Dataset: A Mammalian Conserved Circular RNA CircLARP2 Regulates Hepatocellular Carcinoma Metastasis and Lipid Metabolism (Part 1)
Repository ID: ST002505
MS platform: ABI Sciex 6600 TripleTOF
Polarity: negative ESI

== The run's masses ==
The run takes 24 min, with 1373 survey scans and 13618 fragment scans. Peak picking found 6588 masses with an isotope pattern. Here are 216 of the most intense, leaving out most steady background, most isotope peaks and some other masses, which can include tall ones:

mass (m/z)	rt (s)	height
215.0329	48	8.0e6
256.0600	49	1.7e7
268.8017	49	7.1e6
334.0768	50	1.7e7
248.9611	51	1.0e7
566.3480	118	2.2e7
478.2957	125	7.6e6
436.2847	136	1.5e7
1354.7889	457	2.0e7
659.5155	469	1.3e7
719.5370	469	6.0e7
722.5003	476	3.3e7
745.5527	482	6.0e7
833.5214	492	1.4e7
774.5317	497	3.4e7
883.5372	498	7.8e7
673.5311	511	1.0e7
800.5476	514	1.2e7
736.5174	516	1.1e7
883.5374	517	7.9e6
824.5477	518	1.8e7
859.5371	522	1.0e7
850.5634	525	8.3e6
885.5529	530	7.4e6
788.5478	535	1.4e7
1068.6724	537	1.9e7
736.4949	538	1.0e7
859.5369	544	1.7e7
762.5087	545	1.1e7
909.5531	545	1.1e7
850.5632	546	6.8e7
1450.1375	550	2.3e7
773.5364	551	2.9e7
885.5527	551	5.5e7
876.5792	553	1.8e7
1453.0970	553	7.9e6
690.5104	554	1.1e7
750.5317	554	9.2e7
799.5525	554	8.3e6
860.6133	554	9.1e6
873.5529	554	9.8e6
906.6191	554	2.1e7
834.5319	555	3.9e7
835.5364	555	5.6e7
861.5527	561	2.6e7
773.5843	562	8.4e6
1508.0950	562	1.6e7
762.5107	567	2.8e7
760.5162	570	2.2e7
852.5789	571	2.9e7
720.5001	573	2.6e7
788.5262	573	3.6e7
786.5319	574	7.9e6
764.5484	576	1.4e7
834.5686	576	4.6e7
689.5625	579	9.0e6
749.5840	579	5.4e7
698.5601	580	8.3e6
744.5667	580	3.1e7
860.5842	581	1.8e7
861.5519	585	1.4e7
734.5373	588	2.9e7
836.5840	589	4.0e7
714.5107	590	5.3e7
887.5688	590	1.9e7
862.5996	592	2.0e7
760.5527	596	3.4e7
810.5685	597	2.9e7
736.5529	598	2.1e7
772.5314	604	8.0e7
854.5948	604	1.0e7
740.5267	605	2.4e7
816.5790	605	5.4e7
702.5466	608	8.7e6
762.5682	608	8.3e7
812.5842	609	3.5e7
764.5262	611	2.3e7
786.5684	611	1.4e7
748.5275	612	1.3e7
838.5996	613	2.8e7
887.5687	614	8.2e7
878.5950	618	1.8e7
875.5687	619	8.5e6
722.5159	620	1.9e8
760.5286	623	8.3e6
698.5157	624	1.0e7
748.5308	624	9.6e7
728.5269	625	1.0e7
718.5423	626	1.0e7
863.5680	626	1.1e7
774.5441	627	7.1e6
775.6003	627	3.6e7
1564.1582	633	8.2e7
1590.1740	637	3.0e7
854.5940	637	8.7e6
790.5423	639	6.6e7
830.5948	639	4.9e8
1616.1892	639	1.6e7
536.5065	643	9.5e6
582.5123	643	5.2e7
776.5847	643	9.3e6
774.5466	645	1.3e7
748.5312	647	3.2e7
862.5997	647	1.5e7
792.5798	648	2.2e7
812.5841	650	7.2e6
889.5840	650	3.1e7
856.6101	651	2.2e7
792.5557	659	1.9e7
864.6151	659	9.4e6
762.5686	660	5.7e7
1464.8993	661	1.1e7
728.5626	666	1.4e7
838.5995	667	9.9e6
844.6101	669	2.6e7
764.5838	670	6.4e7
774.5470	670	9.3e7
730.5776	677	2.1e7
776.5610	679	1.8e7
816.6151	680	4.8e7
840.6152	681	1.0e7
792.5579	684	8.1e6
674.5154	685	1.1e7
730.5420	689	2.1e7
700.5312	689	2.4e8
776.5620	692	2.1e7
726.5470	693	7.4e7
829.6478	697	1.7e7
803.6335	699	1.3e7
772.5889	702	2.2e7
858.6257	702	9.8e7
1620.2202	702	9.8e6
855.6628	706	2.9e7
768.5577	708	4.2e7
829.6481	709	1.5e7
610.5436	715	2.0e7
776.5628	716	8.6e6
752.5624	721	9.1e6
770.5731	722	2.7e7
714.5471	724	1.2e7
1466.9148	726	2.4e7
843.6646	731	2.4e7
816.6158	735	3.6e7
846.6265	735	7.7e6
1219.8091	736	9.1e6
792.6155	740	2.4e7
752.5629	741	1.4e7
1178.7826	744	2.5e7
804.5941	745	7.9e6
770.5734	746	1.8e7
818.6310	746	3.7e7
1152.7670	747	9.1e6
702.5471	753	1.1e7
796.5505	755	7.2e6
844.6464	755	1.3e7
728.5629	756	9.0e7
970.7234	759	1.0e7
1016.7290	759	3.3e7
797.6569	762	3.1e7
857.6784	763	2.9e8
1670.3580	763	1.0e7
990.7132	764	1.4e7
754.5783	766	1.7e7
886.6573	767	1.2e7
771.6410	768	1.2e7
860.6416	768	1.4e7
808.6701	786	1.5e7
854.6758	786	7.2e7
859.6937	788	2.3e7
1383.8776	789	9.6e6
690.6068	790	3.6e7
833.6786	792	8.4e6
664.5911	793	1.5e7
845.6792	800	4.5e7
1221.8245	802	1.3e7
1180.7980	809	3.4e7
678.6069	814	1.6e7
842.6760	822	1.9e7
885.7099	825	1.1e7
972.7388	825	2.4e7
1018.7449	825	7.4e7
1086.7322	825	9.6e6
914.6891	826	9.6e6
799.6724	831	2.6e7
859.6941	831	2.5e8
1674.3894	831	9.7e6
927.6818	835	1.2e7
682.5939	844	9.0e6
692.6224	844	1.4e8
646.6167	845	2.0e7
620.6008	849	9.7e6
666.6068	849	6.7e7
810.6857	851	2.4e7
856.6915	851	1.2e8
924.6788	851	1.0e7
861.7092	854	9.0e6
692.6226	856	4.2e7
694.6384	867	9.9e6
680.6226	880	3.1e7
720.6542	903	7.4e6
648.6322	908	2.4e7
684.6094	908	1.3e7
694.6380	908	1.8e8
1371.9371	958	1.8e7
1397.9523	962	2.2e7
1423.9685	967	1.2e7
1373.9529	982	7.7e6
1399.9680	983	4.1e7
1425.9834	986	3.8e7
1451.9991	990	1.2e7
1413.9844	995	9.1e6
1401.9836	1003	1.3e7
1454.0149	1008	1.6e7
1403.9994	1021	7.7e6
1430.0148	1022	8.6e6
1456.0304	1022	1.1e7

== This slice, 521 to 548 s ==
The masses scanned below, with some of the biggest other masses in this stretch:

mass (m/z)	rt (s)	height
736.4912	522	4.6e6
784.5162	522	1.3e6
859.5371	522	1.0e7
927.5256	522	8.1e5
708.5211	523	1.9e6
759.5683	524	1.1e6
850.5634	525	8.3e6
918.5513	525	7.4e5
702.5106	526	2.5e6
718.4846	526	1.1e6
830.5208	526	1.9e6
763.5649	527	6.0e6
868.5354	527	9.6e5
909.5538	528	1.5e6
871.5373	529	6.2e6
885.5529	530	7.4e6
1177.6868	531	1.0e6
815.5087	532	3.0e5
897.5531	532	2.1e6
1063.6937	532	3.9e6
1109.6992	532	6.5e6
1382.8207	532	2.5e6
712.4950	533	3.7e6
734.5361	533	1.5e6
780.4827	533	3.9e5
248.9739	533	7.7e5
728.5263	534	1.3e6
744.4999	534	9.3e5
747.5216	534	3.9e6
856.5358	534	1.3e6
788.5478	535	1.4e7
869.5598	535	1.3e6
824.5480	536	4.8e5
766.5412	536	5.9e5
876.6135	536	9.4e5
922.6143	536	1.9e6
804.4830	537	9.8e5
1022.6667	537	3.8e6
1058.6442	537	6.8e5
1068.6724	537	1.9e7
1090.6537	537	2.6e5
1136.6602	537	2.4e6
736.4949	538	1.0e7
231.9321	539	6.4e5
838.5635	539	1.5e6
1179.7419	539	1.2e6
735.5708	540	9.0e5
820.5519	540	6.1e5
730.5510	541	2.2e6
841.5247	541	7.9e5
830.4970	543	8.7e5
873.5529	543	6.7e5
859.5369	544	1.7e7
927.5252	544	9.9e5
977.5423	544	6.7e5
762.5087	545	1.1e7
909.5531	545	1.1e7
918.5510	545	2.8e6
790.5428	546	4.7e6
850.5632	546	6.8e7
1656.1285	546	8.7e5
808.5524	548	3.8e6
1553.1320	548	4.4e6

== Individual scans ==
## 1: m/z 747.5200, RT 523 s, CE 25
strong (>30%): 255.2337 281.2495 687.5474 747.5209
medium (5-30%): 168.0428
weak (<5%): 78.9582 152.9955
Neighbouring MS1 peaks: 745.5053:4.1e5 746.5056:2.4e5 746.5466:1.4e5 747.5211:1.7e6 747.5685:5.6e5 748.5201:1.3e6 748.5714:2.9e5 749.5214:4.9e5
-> Level 3: PG 16:0_18:1 | C40H77O10P | [M-H]-.
Peak assignments:
255.2337 C16H31O2-
281.2495 C18H33O2-
747.5209 precursor

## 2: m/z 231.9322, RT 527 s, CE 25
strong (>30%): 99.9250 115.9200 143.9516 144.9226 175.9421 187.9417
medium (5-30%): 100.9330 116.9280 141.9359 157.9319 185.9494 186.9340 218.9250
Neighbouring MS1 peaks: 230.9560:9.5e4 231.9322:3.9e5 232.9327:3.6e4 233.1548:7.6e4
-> Reads as inorganic or metal-containing ion.

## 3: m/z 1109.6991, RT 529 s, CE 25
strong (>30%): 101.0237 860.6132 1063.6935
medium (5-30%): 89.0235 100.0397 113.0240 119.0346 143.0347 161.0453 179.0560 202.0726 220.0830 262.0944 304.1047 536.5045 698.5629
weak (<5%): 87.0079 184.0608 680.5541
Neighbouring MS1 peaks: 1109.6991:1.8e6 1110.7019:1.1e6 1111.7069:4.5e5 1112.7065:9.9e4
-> The ion is C55H101N2O20-. Likely class: Sphingolipids.
Peak assignments:
113.0240 C5H5O3-
119.0346 C4H7O4-
143.0347 C6H7O4-
161.0453 C6H9O5-
179.0560 C6H11O6-
202.0726 C8H12NO5-
220.0830 C8H14NO6-
262.0944 C10H16NO7-
304.1047 C12H18NO8-
860.6132 C46H86NO13-
1063.6935 C54H99N2O18- (CH2O2 lost)

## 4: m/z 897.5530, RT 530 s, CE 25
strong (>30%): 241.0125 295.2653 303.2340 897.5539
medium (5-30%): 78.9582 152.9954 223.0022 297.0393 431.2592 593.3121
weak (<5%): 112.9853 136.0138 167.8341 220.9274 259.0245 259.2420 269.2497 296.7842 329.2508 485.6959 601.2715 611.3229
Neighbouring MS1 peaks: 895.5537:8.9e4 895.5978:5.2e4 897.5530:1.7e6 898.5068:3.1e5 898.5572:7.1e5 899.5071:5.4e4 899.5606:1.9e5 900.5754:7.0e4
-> [M-H]- of PI 19:1_20:4, C48H83O13P (rule-based lipid annotation).
Peak assignments:
152.9954 C3H6O5P-
223.0022 C6H8O7P-
241.0125 C6H10O8P-
269.2497 C17H33O2-
295.2653 C19H35O2-
297.0393 C9H14O9P-
303.2340 C20H31O2-
431.2592 C22H40O6P-
593.3121 C28H50O11P-
611.3229 C28H52O12P-
897.5539 precursor

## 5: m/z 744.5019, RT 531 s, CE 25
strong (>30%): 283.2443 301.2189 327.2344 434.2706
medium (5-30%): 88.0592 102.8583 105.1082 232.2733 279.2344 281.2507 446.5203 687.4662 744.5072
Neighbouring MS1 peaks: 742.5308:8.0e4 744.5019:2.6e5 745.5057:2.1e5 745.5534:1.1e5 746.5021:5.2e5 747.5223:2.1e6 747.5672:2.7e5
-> A weak lead: PE O-38:8, C43H72NO7P, [M-H]-.
Peak assignments:
279.2344 C18H31O2-
283.2443 C21H31-
301.2189 C20H29O2-
327.2344 C22H31O2-
434.2706 C28H36NO3-
744.5072 precursor

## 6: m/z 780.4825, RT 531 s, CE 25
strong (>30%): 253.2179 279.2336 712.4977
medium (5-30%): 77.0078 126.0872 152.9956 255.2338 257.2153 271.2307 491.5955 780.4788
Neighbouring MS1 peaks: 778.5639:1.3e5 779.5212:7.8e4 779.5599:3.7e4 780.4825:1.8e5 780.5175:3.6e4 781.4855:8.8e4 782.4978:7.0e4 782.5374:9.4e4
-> Probably PS 34:2, C40H74NO10P, as [M+Na-2H]-. Another ion of the same compound would help confirm this.
Peak assignments:
253.2179 C16H29O2-
255.2338 C16H31O2-
279.2336 C18H31O2-
780.4788 precursor

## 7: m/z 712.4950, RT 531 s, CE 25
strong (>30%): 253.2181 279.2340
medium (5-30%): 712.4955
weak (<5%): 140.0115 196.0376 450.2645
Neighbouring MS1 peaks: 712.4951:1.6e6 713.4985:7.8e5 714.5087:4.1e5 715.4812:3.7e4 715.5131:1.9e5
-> Fragments are those of a phosphatidylethanolamine. Mass fits PE 16:1_18:2, C39H72NO8P, as [M-H]-.
Peak assignments:
140.0115 C2H7NO4P-
253.2181 C16H29O2-
279.2340 C18H31O2-
712.4955 precursor

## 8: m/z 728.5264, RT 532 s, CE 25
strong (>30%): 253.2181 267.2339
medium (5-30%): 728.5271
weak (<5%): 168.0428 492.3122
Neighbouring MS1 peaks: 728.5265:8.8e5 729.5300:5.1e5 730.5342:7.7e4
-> The ion is C40H75NO8P-. Likely class: Glycerophospholipids.
Peak assignments:
253.2181 C16H29O2-
267.2339 C17H31O2-
728.5271 precursor

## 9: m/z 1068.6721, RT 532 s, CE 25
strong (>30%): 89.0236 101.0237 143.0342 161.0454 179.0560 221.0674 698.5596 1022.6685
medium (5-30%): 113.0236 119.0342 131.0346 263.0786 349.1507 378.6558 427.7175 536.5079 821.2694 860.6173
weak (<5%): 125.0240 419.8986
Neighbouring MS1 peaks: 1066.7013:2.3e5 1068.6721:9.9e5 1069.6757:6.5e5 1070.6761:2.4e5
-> The ion is C53H98NO20-. Likely class: Sphingolipids.
Peak assignments:
125.0240 C6H5O3-
131.0346 C5H7O4-
161.0454 C6H9O5-
179.0560 C6H11O6-
221.0674 C8H13O7-
263.0786 C10H15O8-
349.1507 C15H25O9-
698.5596 C40H76NO8-
1022.6685 C52H96NO18- (CH2O2 lost)

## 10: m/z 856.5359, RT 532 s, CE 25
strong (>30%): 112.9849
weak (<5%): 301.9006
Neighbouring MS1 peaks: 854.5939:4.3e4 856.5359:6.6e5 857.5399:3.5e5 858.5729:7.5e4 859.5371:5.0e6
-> The ion is C43H80NNaO12P-. Another ion of the same compound would help confirm this.

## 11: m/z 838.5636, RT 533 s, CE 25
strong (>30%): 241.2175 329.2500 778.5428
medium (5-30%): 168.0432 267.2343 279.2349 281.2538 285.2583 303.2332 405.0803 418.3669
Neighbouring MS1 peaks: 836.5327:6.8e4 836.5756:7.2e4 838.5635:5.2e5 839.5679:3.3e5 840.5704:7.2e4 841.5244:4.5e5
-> Fragments are those of a phosphatidylcholine. Mass fits PC 37:5, C45H80NO8P, as [M+HCOO]-.
Peak assignments:
168.0432 C4H11NO4P-
241.2175 C15H29O2-
267.2343 C17H31O2-
303.2332 C20H31O2-
329.2500 C22H33O2-
778.5428 C44H77NO8P- (C2H4O2 lost)

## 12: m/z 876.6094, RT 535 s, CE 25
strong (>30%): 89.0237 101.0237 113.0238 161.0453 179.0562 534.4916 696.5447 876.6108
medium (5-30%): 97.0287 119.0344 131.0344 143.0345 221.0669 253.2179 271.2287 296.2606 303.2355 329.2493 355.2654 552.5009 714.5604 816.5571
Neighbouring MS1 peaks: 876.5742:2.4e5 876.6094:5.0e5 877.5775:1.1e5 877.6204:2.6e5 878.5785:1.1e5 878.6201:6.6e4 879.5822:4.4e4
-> Precursor loses C6H12O6 to 696.5447, C12H20O10 to 552.5009.

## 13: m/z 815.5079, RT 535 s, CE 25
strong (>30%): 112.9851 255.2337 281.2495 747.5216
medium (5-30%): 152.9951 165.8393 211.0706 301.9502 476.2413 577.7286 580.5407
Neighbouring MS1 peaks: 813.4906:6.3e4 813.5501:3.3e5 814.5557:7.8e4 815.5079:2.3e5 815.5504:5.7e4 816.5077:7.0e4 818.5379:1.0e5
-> Comes out with scan 1, and together they fit one molecule, C40H77O10P, as [M-H]- there and [M-H+HCOONa]- here. The ion is then C41H77NaO12P-.
Peak assignments:
112.9851 C2H2NaO4-
255.2337 C16H31O2-
281.2495 C18H33O2-
747.5216 C40H76O10P- (CHNaO2 lost)

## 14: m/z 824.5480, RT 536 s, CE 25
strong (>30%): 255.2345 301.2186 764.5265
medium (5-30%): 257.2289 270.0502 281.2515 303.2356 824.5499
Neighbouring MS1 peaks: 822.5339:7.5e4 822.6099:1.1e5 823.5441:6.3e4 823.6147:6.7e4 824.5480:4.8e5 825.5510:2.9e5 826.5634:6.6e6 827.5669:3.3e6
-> [M+HCOO]- of PC 16:0_20:5, C44H78NO8P (rule-based lipid annotation).
Peak assignments:
255.2345 C16H31O2-
257.2289 C19H29-
301.2186 C20H29O2-
764.5265 C43H75NO8P- (C2H4O2 lost)
824.5499 precursor

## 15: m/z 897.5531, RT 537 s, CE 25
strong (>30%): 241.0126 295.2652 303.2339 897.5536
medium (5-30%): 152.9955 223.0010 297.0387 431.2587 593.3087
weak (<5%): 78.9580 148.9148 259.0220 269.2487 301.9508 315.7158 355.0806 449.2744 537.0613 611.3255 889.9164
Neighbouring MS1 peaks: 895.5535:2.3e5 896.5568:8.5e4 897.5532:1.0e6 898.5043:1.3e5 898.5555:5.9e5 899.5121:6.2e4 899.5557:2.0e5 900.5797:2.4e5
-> Lipid: PI 19:1_20:4 (C48H83O13P, [M-H]-).
Peak assignments:
152.9955 C3H6O5P-
241.0126 C6H10O8P-
269.2487 C17H33O2-
295.2652 C19H35O2-
297.0387 C9H14O9P-
303.2339 C20H31O2-
355.0806 C12H20O10P-
431.2587 C22H40O6P-
897.5536 precursor

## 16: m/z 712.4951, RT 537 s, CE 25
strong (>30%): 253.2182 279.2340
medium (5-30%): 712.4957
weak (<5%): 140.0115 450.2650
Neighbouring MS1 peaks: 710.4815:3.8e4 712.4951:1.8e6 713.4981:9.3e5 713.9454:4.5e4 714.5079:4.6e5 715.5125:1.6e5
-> [M-H]- of PE 16:1_18:2, C39H72NO8P (rule-based lipid annotation).
Peak assignments:
140.0115 C2H7NO4P-
253.2182 C16H29O2-
279.2340 C18H31O2-
712.4957 precursor

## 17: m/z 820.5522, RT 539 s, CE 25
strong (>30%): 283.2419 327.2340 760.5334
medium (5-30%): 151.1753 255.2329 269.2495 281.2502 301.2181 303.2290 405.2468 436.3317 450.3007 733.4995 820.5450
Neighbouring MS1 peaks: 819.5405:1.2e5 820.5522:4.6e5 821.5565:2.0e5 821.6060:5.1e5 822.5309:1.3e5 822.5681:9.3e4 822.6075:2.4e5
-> The ion is C46H79NO9P-. Likely class: Glycerophospholipids.
Peak assignments:
255.2329 C16H31O2-
269.2495 C17H33O2-
281.2502 C18H33O2-
301.2181 C20H29O2-
327.2340 C22H31O2-
450.3007 C22H45NO6P-
820.5450 precursor

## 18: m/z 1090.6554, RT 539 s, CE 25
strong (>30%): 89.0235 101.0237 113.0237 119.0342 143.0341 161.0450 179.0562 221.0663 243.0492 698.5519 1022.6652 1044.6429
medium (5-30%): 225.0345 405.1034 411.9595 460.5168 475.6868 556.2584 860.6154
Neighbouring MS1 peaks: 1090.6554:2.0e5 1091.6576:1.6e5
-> Appears at about the same time as scan 9, and the two masses fit one molecule, C52H97NO18, as [M+HCOO]- there and [M-H+HCOONa]- here. The ion is then C53H97NNaO20-.

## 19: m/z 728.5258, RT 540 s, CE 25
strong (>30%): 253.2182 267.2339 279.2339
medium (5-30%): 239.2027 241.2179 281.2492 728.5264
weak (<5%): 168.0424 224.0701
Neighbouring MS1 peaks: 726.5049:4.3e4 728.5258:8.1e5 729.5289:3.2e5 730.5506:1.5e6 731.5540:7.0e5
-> C40H75NO8P-; most likely C40H76NO8P as [M-H]-. No structure assigned. Likely class: Glycerophospholipids.
Peak assignments:
239.2027 C15H27O2-
241.2179 C15H29O2-
253.2182 C16H29O2-
267.2339 C17H31O2-
279.2339 C18H31O2-
281.2492 C18H33O2-
728.5264 precursor

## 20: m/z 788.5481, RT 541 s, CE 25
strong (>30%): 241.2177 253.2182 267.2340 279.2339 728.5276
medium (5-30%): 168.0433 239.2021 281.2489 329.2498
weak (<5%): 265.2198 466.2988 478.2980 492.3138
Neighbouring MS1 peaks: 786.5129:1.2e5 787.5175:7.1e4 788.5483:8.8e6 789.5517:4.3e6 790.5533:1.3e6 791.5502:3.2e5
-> phosphatidylcholine; PC 33:2; C41H78NO8P; [M+HCOO]-.
Peak assignments:
168.0433 C4H11NO4P-
239.2021 C15H27O2-
241.2177 C15H29O2-
253.2182 C16H29O2-
267.2340 C17H31O2-
279.2339 C18H31O2-
281.2489 C18H33O2-
329.2498 C22H33O2-
728.5276 C40H75NO8P- (C2H4O2 lost)

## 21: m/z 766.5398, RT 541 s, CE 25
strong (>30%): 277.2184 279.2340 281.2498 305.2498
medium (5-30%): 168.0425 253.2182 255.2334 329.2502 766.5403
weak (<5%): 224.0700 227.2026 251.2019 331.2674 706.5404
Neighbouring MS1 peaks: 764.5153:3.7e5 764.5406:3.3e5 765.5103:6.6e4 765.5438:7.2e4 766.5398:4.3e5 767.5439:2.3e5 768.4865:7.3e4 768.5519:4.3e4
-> The ion is C43H77NO8P-. Likely class: Glycerophospholipids.
Peak assignments:
227.2026 C14H27O2-
253.2182 C16H29O2-
255.2334 C16H31O2-
277.2184 C18H29O2-
279.2340 C18H31O2-
281.2498 C18H33O2-
305.2498 C20H33O2-
329.2502 C22H33O2-
766.5403 precursor

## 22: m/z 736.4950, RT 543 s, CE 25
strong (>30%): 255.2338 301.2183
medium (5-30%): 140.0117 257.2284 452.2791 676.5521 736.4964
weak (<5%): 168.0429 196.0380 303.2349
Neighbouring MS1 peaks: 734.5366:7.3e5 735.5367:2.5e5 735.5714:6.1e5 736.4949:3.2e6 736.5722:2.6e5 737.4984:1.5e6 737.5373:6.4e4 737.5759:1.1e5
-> PE 16:0_20:5, C41H72NO8P, [M-H]-; phosphatidylethanolamine by its class-specific fragments.
Peak assignments:
140.0117 C2H7NO4P-
255.2338 C16H31O2-
257.2284 C19H29-
301.2183 C20H29O2-
452.2791 C21H43NO7P-
736.4964 precursor

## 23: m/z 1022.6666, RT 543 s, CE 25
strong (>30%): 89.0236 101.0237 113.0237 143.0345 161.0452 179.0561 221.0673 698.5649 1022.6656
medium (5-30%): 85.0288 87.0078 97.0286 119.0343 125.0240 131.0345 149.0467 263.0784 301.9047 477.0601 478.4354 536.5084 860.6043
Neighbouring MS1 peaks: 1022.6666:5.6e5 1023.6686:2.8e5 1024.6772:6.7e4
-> Elutes with scan 9, and together they fit one molecule, C52H97NO18, as [M+HCOO]- there and [M-H]- here. Tentatively iGb3Cer d18:1/16:0, CCCCCCCCCCCCCC=CC(O)C(COC1OC(CO)C(OC2OC(CO)C(O)C(OC3OC(CO)C(O)C(O)C3O)C2O)C(O)C1O)NC(=O)CCCCCCCCCCCCCCC or a related isomer (C52H97NO18, [M-H]-). Likely class: Sphingolipids.
Peak assignments:
85.0288 C4H5O2-
125.0240 C6H5O3-
131.0345 C5H7O4-
143.0345 C6H7O4-
149.0467 C5H9O5-
161.0452 C6H9O5-
179.0561 C6H11O6-
221.0673 C8H13O7-
263.0784 C10H15O8-
860.6043 C50H84O11-•
1022.6656 precursor

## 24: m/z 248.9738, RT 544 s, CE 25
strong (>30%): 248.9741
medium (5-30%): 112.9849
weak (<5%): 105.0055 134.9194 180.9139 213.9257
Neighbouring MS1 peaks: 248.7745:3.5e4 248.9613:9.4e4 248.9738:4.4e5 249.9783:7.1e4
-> Reads as inorganic or metal-containing ion.

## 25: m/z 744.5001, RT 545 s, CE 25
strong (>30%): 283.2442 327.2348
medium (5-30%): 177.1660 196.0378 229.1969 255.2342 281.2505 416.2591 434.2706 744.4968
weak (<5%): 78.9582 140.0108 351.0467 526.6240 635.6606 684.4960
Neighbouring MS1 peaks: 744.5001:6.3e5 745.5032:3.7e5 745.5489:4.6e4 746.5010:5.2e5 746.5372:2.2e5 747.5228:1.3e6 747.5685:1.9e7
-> A weak lead: PE O-38:8, C43H72NO7P, [M-H]-.
Peak assignments:
177.1660 C13H21-
196.0378 C5H11NO5P-
229.1969 C17H25-
255.2342 C16H31O2-
283.2442 C21H31-
327.2348 C22H31O2-
416.2591 C21H39NO5P-
434.2706 C28H36NO3-
744.4968 precursor

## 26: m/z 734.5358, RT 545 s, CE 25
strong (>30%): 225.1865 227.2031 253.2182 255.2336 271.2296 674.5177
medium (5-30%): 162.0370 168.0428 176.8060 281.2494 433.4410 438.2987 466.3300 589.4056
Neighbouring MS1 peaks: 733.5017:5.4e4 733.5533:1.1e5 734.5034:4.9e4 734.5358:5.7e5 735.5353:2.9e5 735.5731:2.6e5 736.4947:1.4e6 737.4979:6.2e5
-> Probably PC O-30:1, C38H76NO7P, as [M+HCOO]-. A better scan would help confirm this.
Peak assignments:
168.0428 C4H11NO4P-
225.1865 C14H25O2-
227.2031 C14H27O2-
253.2182 C16H29O2-
255.2336 C16H31O2-
271.2296 C16H31O3-
281.2494 C18H33O2-

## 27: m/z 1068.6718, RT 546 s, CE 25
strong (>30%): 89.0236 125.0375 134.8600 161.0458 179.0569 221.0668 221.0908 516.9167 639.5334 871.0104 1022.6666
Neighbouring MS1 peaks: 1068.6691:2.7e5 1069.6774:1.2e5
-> Elutes with scan 23, and together they fit one molecule, C52H97NO18, as [M-H]- there and [M+HCOO]- here. The ion is then C53H98NO20-.
Peak assignments:
161.0458 C6H9O5-
179.0569 C6H11O6-
221.0668 C8H13O7-
1022.6666 C52H96NO18- (CH2O2 lost)

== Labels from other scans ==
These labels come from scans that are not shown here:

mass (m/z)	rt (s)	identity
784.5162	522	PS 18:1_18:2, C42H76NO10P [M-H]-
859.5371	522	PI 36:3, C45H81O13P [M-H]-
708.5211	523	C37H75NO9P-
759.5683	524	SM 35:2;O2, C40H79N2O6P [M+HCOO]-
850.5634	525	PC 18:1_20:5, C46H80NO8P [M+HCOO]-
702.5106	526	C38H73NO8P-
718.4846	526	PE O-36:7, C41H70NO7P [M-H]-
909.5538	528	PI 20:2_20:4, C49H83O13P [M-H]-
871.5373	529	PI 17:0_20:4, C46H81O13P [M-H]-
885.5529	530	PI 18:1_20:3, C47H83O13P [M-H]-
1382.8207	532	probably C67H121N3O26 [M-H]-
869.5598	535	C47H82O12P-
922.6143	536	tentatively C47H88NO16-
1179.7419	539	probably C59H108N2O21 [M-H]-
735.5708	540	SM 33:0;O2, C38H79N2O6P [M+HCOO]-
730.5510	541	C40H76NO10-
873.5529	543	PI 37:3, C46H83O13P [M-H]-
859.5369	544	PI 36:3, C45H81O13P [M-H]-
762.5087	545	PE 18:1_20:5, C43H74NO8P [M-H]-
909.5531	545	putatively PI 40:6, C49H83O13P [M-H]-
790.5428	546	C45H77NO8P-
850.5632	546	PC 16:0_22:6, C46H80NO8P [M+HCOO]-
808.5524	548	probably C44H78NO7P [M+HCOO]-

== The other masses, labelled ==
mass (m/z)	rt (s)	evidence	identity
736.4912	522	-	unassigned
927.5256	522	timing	probably [M-H+HCOONa]- of the molecule that gives 859.5371 (PI 36:3)
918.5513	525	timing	probably [M+HCOO+HCOONa]- of the molecule that gives 850.5634 (PC 18:1_20:5)
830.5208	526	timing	probably [M+HCOO]- of the molecule that gives 784.5162 (PS 18:1_18:2)
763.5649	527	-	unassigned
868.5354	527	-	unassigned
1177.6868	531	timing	probably [M+HCOO+HCOONa]- of the molecule that gives 1109.6992 (C54H100N2O18)
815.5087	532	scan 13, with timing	probably [M-H+HCOONa]- of the molecule that gives 747.5216 (PG 16:0_18:1 or its isomer BMP)
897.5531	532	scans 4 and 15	PI 19:1_20:4, C48H83O13P [M-H]-
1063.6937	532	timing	probably [M-H]- of the molecule that gives 1109.6992 (C54H100N2O18)
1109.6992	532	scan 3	C55H101N2O20-, which with 1063.6937 and 1177.6868 fits [M+HCOO]- of C54H100N2O18
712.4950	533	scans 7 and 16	PE 16:1_18:2, C39H72NO8P [M-H]-
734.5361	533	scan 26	likely PC O-30:1, C38H76NO7P [M+HCOO]-
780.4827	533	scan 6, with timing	likely PS 34:2, C40H74NO10P [M+Na-2H]-, though it may just be [M-H+HCOONa]- of the molecule that gives 712.4950 (PE 16:1_18:2)
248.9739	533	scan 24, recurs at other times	probably an inorganic or metal-containing ion (perhaps background, or a peak's tail)
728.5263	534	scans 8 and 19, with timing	C40H75NO8P-, probably an in-source fragment of the molecule that gives 788.5478 (PC 33:2)
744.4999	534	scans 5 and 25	tentatively PE O-38:8, C43H72NO7P [M-H]-
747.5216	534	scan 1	PG 16:0_18:1 or its isomer BMP, C40H77O10P [M-H]-
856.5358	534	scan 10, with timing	probably [M+HCOO+HCOONa]- of the molecule that gives 788.5478 (PC 33:2)
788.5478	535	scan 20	PC 33:2, C41H78NO8P [M+HCOO]-
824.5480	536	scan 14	PC 16:0_20:5, C44H78NO8P [M+HCOO]-
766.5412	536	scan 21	C43H77NO8P-
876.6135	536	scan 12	unassigned
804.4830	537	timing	probably [M-H+HCOONa]- of the molecule that gives 736.4949 (PE 16:0_20:5)
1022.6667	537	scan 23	tentatively iGb3Cer d18:1/16:0 or an isomer, C52H97NO18 [M-H]-
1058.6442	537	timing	probably [M+Cl]- of the molecule that gives 1022.6667 (tentatively iGb3Cer d18:1/16:0 or an isomer)
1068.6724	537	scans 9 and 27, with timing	probably [M+HCOO]- of the molecule that gives 1022.6667 (tentatively iGb3Cer d18:1/16:0 or an isomer)
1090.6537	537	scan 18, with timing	probably [M-H+HCOONa]- of the molecule that gives 1022.6667 (tentatively iGb3Cer d18:1/16:0 or an isomer)
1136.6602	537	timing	probably [M+CF3COO]- of the molecule that gives 1022.6667 (tentatively iGb3Cer d18:1/16:0 or an isomer)
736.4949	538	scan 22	PE 16:0_20:5, C41H72NO8P [M-H]-
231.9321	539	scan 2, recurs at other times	probably an inorganic or metal-containing ion (perhaps background, or a peak's tail)
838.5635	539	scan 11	PC 37:5, C45H80NO8P [M+HCOO]-
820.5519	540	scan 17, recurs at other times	C46H79NO9P- (perhaps background, or a peak's tail)
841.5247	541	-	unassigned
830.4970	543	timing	probably [M-H+HCOONa]- of the molecule that gives 762.5087 (PE 18:1_20:5)
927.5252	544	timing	probably [M-H+HCOONa]- of the molecule that gives 859.5369 (PI 36:3)
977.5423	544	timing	probably [M-H+HCOONa]- of the molecule that gives 909.5531 (putatively PI 40:6)
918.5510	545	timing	probably [M+HCOO+HCOONa]- of the molecule that gives 850.5632 (PC 16:0_22:6)
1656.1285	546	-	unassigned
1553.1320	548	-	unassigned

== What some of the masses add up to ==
- At 522 s, 2 masses probably come from one molecule, PI 36:3 (C45H81O13P): 859.5371 [M-H]- and 927.5256 [M-H+HCOONa]-.
- At 522 s, 2 masses probably come from one molecule, PS 18:1_18:2 (C42H76NO10P): 784.5162 [M-H]- and 830.5208 [M+HCOO]-.
- At 525 s, 2 masses probably come from one molecule, PC 18:1_20:5 (C46H80NO8P): 850.5634 [M+HCOO]- and 918.5513 [M+HCOO+HCOONa]-.
- At 532 s, 3 masses probably come from one molecule, C54H100N2O18: 1109.6992 [M+HCOO]-, 1063.6937 [M-H]- and 1177.6868 [M+HCOO+HCOONa]-.
- At 534 s, 2 masses probably come from one molecule, PG 16:0_18:1 or its isomer BMP (C40H77O10P): 747.5216 [M-H]- and 815.5087 [M-H+HCOONa]-.
- At 535 s, 3 masses probably come from one molecule, PC 33:2 (C41H78NO8P): 788.5478 [M+HCOO]-, 856.5358 [M+HCOO+HCOONa]- and 728.5263 fragment.
- At 537 s, 5 masses probably come from one molecule, tentatively iGb3Cer d18:1/16:0 or an isomer (C52H97NO18): 1022.6667 [M-H]-, 1068.6724 [M+HCOO]-, 1058.6442 [M+Cl]-, 1090.6537 [M-H+HCOONa]- and 1136.6602 [M+CF3COO]-.
- At 538 s, 2 masses probably come from one molecule, PE 16:0_20:5 (C41H72NO8P): 736.4949 [M-H]- and 804.4830 [M-H+HCOONa]-.
- At 544 s, 2 masses probably come from one molecule, PI 36:3 (C45H81O13P): 859.5369 [M-H]- and 927.5252 [M-H+HCOONa]-.
- At 545 s, 2 masses probably come from one molecule, putatively PI 40:6 (C49H83O13P): 909.5531 [M-H]- and 977.5423 [M-H+HCOONa]-.
- At 545 s, 2 masses probably come from one molecule, PE 18:1_20:5 (C43H74NO8P): 762.5087 [M-H]- and 830.4970 [M-H+HCOONa]-.
- At 546 s, 2 masses probably come from one molecule, PC 16:0_22:6 (C46H80NO8P): 850.5632 [M+HCOO]- and 918.5510 [M+HCOO+HCOONa]-.